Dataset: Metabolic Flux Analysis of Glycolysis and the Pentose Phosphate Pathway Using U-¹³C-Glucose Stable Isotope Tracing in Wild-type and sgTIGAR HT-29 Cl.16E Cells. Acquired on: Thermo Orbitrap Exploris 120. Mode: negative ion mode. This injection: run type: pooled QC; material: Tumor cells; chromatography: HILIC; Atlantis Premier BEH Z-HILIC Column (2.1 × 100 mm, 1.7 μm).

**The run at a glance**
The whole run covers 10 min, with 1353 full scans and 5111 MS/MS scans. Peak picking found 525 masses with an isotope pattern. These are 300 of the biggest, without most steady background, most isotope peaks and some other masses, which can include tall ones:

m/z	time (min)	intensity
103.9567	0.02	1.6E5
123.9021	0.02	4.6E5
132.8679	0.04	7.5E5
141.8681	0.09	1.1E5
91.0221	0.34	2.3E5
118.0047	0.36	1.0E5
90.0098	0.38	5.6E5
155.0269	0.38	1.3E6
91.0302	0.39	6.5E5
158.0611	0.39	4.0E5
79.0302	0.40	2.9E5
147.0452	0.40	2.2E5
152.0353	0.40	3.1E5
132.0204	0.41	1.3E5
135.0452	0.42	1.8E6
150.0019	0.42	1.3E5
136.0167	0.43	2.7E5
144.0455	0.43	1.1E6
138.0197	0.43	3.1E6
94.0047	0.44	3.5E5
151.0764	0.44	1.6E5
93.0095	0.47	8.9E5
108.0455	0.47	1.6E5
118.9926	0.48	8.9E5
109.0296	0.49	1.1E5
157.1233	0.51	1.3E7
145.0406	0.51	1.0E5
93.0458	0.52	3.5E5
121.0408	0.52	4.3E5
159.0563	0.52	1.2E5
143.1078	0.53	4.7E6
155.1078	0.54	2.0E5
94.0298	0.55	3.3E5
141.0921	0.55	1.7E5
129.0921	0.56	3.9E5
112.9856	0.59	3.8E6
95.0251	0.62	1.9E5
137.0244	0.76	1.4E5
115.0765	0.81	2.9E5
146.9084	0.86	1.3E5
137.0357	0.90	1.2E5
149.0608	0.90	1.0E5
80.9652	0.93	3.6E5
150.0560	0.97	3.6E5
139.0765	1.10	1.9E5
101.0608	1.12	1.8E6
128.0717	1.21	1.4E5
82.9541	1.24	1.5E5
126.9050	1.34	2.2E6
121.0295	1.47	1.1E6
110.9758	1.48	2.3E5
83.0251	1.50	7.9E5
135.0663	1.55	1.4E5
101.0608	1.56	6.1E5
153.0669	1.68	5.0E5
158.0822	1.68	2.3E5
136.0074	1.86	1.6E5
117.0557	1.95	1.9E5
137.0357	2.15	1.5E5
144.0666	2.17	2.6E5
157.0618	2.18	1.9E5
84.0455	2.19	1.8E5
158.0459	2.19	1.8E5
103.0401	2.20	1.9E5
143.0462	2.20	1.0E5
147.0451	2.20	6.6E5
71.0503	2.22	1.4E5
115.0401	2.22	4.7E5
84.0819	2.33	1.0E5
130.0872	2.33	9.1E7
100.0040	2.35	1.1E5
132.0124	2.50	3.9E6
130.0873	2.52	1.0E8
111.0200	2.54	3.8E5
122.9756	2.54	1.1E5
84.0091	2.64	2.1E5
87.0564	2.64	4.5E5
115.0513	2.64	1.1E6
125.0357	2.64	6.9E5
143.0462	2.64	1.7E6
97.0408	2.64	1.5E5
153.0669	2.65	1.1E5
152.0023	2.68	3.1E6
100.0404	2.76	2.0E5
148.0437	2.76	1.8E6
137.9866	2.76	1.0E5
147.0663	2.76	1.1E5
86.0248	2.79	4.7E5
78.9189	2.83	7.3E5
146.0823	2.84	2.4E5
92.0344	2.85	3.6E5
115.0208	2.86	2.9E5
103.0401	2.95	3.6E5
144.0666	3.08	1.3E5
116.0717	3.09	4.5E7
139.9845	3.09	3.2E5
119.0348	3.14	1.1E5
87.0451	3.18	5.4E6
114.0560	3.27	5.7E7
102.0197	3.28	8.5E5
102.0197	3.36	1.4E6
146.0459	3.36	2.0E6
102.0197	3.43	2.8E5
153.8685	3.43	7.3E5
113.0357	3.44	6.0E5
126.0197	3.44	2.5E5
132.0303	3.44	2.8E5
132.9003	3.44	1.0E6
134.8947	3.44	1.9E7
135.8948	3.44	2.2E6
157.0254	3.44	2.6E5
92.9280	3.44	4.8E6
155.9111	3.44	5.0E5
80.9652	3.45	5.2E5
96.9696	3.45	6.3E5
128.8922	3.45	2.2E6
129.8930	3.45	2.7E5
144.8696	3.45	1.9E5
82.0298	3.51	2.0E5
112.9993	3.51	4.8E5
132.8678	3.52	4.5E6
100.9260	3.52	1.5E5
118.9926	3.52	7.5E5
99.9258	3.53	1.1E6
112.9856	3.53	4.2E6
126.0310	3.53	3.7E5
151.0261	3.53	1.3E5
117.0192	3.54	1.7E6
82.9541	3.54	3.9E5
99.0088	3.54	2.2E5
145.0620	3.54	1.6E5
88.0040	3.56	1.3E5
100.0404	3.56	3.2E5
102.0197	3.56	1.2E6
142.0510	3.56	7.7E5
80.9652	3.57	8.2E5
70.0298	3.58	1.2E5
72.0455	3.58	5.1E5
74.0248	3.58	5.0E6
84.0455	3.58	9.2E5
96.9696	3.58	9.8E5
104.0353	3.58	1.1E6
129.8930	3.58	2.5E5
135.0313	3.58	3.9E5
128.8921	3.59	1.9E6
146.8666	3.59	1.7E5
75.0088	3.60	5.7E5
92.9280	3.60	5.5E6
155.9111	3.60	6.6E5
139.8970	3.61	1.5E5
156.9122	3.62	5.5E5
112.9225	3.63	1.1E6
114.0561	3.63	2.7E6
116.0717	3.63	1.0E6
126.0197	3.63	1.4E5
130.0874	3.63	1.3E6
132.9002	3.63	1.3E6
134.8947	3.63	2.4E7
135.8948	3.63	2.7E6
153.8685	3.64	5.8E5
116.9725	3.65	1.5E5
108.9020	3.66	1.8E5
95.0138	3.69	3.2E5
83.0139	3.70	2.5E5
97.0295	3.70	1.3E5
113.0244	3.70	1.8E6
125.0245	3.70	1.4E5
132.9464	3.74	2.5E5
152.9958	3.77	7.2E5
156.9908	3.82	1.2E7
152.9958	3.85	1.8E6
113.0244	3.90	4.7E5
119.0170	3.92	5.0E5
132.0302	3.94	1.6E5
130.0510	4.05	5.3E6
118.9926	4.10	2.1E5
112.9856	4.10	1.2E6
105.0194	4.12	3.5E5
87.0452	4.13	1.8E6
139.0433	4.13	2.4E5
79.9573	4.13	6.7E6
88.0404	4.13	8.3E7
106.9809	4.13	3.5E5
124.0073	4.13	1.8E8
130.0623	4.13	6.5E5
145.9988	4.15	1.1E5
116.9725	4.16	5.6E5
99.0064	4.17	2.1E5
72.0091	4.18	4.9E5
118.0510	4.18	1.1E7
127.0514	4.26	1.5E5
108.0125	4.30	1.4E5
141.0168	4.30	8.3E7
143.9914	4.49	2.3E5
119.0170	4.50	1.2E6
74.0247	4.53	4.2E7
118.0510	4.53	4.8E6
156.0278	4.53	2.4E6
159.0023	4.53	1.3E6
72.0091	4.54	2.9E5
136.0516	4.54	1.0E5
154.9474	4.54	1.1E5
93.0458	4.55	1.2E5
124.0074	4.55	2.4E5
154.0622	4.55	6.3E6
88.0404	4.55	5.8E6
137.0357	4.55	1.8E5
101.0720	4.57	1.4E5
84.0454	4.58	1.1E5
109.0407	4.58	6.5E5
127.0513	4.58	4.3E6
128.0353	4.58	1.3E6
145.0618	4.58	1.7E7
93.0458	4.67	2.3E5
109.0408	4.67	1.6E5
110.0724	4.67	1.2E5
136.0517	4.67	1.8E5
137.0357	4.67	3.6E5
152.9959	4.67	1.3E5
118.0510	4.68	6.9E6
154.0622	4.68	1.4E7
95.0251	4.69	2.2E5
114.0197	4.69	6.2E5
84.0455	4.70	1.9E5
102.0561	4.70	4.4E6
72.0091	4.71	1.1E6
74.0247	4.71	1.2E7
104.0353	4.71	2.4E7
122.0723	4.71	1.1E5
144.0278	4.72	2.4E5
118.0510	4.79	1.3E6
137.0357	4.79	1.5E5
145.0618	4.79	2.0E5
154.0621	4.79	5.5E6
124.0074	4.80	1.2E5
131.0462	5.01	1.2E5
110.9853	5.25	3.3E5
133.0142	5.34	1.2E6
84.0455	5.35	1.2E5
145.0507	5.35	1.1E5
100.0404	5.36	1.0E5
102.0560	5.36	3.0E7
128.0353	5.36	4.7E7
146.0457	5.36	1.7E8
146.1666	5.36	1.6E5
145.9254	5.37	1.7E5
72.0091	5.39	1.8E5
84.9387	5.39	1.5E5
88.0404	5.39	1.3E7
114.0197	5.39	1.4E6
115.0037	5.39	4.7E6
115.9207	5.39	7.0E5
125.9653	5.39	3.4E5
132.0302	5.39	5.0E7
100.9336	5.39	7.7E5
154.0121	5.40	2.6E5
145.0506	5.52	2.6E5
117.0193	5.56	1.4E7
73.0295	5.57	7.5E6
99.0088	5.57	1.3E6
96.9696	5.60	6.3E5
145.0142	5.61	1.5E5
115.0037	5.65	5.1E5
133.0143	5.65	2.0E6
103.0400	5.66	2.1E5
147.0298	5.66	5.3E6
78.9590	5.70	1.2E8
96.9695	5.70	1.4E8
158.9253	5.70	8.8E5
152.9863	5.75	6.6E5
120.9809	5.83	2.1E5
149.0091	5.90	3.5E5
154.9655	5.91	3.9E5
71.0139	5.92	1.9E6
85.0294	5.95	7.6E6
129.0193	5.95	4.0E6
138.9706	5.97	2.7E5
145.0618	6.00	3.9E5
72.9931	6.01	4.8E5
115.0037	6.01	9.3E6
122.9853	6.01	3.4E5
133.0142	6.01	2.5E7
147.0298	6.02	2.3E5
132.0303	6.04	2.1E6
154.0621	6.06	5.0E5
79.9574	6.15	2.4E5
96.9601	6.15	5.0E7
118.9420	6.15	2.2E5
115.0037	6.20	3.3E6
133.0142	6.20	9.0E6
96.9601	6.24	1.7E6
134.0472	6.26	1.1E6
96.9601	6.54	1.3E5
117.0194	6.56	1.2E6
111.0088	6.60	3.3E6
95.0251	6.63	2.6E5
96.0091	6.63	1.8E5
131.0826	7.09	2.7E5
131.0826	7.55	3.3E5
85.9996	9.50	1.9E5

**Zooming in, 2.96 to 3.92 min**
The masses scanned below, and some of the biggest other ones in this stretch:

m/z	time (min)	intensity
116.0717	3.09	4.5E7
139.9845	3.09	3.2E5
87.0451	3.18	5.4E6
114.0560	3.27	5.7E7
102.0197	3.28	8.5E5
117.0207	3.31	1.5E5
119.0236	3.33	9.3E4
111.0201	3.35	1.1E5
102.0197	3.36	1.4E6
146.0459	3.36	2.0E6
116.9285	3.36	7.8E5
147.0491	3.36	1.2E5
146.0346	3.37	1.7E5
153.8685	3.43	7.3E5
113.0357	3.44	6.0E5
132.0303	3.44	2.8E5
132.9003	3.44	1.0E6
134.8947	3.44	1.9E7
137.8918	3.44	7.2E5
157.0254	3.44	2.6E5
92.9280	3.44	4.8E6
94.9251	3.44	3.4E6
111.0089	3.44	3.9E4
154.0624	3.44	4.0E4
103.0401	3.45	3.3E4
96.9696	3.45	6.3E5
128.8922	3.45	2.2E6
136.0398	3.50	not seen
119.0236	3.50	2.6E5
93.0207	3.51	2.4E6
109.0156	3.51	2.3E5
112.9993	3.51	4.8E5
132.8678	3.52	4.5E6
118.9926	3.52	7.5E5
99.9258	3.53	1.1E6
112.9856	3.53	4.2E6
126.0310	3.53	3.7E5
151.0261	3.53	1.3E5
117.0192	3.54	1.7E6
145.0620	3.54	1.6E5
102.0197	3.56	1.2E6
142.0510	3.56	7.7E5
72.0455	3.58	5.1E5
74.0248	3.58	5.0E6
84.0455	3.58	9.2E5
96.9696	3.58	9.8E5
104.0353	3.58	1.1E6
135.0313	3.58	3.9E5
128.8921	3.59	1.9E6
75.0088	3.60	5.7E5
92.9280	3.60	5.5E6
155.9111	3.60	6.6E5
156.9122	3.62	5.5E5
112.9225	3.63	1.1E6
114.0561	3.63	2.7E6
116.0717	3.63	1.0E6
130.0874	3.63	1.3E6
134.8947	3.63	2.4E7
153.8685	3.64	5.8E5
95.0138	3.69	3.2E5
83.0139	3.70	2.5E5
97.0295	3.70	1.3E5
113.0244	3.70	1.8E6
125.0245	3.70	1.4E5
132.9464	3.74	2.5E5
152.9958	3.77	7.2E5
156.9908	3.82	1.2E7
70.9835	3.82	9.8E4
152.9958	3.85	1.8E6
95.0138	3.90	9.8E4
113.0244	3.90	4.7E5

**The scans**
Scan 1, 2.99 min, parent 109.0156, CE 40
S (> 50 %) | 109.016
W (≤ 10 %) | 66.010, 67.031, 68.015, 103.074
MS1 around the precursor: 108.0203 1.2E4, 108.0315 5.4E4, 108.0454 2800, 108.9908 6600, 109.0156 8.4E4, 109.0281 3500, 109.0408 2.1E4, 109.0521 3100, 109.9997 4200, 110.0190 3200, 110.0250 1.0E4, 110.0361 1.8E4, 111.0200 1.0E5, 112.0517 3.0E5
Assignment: Mass differences fit HNCO to 66.010. C3HN4O-; most likely C3H2N4O as [M-H]-. No structure assigned.

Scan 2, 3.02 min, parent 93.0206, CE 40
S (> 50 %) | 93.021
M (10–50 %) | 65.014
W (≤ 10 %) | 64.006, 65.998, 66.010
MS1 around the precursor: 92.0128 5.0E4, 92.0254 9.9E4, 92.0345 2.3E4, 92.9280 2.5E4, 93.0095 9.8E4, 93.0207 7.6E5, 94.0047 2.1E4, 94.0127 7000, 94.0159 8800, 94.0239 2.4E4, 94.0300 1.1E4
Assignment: Mass differences fit HCN to 66.010. C3HN4-; most likely C3H2N4 as [M-H]-. No structure assigned.

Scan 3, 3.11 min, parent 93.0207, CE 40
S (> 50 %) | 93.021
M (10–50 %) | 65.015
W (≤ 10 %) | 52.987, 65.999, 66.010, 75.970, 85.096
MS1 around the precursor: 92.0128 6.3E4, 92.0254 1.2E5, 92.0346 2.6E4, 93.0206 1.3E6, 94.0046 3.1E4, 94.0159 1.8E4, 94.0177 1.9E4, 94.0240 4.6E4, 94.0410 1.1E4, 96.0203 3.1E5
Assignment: Mass differences fit HCN to 66.010. C3HN4-; most likely C3H2N4 as [M-H]-. No structure assigned.

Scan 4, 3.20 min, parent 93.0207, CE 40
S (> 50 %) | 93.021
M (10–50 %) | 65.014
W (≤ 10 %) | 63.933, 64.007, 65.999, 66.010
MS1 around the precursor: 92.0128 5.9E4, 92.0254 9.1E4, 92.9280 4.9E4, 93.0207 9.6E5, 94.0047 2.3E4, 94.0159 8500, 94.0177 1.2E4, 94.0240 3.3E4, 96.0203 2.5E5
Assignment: Mass differences fit HCN to 66.010. C3HN4-; most likely C3H2N4 as [M-H]-. No structure assigned.

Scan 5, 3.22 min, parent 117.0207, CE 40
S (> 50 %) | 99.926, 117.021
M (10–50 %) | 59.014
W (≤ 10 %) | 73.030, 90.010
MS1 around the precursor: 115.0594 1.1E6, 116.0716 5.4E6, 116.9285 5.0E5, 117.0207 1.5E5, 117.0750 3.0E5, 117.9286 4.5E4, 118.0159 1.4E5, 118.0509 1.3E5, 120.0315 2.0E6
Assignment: Reads as inorganic or metal-containing ion. (p = 0.80) The spectrum may be mixed.

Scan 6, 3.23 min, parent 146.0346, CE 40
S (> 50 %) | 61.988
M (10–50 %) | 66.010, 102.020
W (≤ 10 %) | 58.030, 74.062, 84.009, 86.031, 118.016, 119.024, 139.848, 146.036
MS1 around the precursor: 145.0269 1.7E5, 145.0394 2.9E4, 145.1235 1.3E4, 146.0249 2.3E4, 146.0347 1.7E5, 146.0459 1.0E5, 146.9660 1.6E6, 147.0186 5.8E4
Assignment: By mass alone: 102.020 C3H4NO3-. No formula scored well. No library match.

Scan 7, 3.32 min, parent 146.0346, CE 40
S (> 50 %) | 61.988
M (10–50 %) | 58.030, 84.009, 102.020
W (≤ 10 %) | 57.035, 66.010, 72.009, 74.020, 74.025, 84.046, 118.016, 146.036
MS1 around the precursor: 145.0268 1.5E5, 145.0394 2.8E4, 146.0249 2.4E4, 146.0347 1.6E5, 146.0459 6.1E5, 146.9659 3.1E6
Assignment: By mass alone: 102.020 C3H4NO3-, 84.009 C3H2NO2-, 74.025 C2H4NO2-. No formula scored well. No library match. The spectrum may be mixed.

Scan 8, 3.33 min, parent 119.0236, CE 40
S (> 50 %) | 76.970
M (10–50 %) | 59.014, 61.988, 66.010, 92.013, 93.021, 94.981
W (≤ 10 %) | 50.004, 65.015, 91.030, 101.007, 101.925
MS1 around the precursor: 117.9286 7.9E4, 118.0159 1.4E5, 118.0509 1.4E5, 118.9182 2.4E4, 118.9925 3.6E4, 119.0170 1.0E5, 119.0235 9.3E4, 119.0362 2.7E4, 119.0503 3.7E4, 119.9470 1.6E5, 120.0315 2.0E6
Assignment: By mass alone: 91.030 C5H3N2-, 59.014 C2H3O2-. No formula scored well. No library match. The spectrum may be mixed.

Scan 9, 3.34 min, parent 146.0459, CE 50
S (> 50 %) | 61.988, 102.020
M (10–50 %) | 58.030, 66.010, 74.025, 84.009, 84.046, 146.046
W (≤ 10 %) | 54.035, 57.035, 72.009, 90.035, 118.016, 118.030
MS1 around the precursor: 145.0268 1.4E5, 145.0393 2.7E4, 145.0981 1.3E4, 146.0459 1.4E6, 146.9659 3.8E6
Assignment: Composition C5H8NO4-; not identified further. (p = 1.00)

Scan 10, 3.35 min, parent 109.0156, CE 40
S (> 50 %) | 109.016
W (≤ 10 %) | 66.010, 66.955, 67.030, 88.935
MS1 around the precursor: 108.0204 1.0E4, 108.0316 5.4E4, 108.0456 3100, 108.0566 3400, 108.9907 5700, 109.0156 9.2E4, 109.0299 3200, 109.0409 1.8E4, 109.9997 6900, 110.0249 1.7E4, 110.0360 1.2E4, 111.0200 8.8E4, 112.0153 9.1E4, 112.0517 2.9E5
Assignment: Mass differences fit HNCO to 66.010. C3HN4O-; most likely C3H2N4O as [M-H]-. No structure assigned.

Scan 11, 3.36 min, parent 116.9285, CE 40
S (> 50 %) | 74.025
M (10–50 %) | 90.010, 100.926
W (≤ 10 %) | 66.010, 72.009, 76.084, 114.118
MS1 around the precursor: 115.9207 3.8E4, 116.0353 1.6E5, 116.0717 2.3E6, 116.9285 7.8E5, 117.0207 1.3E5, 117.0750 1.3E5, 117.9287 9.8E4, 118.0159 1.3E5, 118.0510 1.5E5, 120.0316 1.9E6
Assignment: No formula scored well. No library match.

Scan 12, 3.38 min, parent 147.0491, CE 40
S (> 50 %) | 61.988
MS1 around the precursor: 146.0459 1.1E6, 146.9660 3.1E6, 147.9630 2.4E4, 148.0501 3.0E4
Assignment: Composition C5H8NO4-; not identified further. The selected precursor is its M+1 isotope peak. (p = 0.98) The spectrum may be mixed.

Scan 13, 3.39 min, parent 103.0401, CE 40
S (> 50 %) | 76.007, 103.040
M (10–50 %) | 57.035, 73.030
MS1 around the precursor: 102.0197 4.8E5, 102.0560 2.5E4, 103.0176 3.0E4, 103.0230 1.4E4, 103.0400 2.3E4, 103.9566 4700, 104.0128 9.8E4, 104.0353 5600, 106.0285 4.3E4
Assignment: Mass differences fit CH2O to 73.030, CH2O2 to 57.035. Fragments: 73.030 C3H5O2-, 57.035 C3H5O-. Composition C4H7O3-; not identified further. The spectrum may be mixed.

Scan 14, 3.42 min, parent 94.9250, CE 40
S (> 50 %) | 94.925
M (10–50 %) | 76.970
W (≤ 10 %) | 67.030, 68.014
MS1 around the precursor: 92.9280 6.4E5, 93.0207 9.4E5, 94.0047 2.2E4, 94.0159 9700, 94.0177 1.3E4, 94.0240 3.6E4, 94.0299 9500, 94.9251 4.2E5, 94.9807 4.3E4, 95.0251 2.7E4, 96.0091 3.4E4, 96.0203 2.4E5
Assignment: Reads as inorganic or metal-containing ion. (p = 0.80)

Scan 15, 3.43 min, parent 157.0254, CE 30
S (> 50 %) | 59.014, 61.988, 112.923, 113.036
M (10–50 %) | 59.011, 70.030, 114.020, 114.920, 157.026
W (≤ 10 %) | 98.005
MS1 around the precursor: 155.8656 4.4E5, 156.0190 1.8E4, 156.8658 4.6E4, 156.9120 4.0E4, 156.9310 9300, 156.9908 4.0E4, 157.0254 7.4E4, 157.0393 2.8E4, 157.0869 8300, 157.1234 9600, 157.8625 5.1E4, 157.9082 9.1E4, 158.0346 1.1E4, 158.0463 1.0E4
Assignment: Composition C5H5N2O4-; not identified further. (p = 1.00)

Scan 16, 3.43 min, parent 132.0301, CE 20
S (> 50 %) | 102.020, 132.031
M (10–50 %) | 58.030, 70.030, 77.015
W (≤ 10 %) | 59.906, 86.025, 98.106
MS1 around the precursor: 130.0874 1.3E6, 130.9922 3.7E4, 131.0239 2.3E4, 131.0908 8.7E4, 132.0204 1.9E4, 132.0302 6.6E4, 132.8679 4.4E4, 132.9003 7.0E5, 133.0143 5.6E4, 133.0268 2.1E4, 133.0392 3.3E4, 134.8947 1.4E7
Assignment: Composition C4H6NO4-; not identified further. (p = 1.00) Class: Carboxylic acids and derivatives.

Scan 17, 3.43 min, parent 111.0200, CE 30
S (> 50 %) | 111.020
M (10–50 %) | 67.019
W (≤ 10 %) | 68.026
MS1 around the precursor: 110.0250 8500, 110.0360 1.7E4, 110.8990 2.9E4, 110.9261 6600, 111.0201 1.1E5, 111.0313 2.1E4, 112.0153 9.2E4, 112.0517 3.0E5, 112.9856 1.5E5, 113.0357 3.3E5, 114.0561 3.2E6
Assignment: Composition C4H3N2O2-; not identified further. A better scan would help confirm this.

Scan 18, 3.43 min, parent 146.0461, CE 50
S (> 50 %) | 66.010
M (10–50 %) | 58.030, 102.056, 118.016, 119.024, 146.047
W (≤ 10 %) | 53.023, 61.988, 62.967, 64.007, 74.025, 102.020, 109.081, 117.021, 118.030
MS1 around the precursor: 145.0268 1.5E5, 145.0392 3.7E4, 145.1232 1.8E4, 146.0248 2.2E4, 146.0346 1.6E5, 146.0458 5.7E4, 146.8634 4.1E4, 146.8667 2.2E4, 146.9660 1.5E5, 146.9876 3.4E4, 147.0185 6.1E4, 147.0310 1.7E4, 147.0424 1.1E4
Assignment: Fragments: 102.056 C4H8NO2-, 58.030 C2H4NO-. Composition C5H8NO4-; not identified further. The spectrum may be mixed.

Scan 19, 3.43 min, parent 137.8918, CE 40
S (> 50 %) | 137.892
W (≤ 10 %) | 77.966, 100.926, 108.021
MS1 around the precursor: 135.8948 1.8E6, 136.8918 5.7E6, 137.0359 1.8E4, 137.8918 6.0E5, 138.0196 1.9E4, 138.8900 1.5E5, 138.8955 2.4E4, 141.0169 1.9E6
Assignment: Reads as inorganic or metal-containing ion. (p = 0.80)

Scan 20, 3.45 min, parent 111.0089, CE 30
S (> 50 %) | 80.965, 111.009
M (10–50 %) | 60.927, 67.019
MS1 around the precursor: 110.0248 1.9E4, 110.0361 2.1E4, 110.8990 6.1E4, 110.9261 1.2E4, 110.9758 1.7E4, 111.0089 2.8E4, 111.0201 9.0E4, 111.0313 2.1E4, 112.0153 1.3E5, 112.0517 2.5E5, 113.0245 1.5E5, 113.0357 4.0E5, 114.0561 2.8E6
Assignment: Mass differences fit CO2 to 67.019. C5H3O3-; most likely C5H4O3 as [M-H]-. No structure assigned. The spectrum may be mixed.

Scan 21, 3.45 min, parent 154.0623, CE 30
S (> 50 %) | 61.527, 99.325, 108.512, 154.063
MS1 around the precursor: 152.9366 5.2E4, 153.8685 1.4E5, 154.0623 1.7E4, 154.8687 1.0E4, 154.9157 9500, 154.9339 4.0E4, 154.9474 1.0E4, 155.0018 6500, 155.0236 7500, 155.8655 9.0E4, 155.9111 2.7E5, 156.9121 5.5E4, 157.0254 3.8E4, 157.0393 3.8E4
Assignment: Composition C6H8N3O2-; not identified further. A better scan would help confirm this. The spectrum may be mixed.

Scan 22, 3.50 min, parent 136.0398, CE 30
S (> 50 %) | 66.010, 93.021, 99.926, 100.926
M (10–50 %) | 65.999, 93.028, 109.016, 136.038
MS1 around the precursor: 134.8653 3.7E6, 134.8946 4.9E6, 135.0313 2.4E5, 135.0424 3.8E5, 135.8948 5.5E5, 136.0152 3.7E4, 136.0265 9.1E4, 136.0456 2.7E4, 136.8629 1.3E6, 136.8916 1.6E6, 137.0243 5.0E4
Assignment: C7H6NO2-; most likely C7H7NO2 as [M-H]-. No structure assigned.

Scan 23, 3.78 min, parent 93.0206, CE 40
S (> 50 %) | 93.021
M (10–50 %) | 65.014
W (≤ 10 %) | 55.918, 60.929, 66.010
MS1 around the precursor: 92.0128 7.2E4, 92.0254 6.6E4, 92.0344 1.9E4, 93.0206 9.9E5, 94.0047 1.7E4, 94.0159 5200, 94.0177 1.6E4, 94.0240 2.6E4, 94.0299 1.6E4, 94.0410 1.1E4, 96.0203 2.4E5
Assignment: Mass differences fit HCN to 66.010. C3HN4-; most likely C3H2N4 as [M-H]-. No structure assigned.

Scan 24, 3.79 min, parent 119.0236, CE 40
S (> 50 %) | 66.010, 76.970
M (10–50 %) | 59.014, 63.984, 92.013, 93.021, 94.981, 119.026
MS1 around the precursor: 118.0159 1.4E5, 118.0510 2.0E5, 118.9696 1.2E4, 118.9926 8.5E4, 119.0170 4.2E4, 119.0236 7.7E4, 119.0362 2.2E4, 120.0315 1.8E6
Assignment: By mass alone: 59.014 C2H3O2-. No formula scored well. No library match. The spectrum may be mixed.

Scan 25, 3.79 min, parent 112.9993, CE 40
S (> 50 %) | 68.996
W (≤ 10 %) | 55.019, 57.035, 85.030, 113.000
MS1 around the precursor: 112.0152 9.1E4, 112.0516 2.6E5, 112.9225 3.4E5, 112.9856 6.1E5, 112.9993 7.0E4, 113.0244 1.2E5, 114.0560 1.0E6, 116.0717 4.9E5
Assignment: Best ion formula, uncertain: C3HN2O3-. Much of the strong signal is not assigned to this ion. The spectrum may be mixed.

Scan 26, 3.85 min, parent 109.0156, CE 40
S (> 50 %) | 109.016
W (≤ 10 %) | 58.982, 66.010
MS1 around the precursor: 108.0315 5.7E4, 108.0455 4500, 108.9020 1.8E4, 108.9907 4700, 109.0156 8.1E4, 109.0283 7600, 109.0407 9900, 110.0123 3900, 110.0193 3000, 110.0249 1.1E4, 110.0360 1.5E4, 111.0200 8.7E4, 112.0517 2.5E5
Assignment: Mass differences fit HNCO to 66.010. C3HN4O-; most likely C3H2N4O as [M-H]-. No structure assigned. A better scan would help confirm this. (p = 0.80)

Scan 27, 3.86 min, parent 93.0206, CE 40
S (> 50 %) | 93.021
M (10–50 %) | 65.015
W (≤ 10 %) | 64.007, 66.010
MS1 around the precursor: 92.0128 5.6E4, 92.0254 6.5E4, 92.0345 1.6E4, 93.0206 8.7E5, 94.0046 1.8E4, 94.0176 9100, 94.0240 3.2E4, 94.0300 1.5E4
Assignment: Mass differences fit HCN to 66.010. C3HN4-; most likely C3H2N4 as [M-H]-. No structure assigned.

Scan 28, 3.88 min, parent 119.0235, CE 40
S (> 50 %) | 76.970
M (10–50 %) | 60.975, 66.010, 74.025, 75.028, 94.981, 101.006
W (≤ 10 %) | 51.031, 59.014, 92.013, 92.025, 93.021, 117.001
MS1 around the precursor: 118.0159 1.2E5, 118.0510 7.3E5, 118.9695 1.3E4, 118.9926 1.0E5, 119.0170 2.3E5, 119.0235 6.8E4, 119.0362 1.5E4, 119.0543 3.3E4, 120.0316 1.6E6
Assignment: By mass alone: 74.025 C2H4NO2-, 59.014 C2H3O2-. No formula scored well. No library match. The spectrum may be mixed.

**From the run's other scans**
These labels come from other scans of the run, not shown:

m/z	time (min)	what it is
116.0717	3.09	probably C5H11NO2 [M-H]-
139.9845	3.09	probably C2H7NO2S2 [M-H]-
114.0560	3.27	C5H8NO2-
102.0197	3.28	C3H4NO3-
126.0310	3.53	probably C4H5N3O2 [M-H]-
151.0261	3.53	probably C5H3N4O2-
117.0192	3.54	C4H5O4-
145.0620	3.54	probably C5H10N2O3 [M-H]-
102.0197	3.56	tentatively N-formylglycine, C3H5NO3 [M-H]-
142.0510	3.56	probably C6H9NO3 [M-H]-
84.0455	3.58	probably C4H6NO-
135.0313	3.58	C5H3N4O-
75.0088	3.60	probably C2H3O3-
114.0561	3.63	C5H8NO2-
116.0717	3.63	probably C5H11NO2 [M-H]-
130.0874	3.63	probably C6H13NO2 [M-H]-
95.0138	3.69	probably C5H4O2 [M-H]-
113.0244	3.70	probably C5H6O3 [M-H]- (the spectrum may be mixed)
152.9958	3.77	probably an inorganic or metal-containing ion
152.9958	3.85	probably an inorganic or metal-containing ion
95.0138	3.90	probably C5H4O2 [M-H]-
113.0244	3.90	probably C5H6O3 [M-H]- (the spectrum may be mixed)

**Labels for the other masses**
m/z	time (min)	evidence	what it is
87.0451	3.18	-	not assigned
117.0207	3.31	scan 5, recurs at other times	probably an inorganic or metal-containing ion (perhaps background, or a peak's tail)
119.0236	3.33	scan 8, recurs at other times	not assigned (perhaps background, or a peak's tail)
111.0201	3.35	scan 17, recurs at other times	probably C4H3N2O2- (perhaps background, or a peak's tail)
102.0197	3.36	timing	probably an in-source fragment of the molecule that gives 146.0459 (C5H8NO4-)
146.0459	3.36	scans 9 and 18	C5H8NO4-
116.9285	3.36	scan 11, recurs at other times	not assigned (perhaps background, or a peak's tail)
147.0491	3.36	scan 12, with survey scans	probably an isotope peak of 146.0459
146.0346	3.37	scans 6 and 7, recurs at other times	not assigned (perhaps background, or a peak's tail)
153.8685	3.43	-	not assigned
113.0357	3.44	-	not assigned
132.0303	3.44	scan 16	C4H6NO4-
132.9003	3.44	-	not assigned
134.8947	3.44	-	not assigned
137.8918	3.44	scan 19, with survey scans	probably an isotope peak of 135.8948
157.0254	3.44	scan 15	C5H5N2O4-
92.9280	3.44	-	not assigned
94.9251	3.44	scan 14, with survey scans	probably an isotope peak of 92.9280
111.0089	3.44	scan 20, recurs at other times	probably C5H4O3 [M-H]- (the spectrum may be mixed) (perhaps background, or a peak's tail)
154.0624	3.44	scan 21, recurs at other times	probably C6H8N3O2- (the spectrum may be mixed) (perhaps background, or a peak's tail)
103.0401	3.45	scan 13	probably C4H7O3- (the spectrum may be mixed)
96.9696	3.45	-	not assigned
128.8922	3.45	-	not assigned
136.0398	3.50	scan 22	probably C7H7NO2 [M-H]- (not in the survey scan, so doubtful)
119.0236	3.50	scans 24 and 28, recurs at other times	not assigned (perhaps background, or a peak's tail)
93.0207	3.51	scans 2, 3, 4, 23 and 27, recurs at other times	probably C3H2N4 [M-H]- (perhaps background, or a peak's tail)
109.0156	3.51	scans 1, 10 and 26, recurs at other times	probably C3H2N4O [M-H]- (perhaps background, or a peak's tail)
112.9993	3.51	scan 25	tentatively C3HN2O3- (the spectrum may be mixed)
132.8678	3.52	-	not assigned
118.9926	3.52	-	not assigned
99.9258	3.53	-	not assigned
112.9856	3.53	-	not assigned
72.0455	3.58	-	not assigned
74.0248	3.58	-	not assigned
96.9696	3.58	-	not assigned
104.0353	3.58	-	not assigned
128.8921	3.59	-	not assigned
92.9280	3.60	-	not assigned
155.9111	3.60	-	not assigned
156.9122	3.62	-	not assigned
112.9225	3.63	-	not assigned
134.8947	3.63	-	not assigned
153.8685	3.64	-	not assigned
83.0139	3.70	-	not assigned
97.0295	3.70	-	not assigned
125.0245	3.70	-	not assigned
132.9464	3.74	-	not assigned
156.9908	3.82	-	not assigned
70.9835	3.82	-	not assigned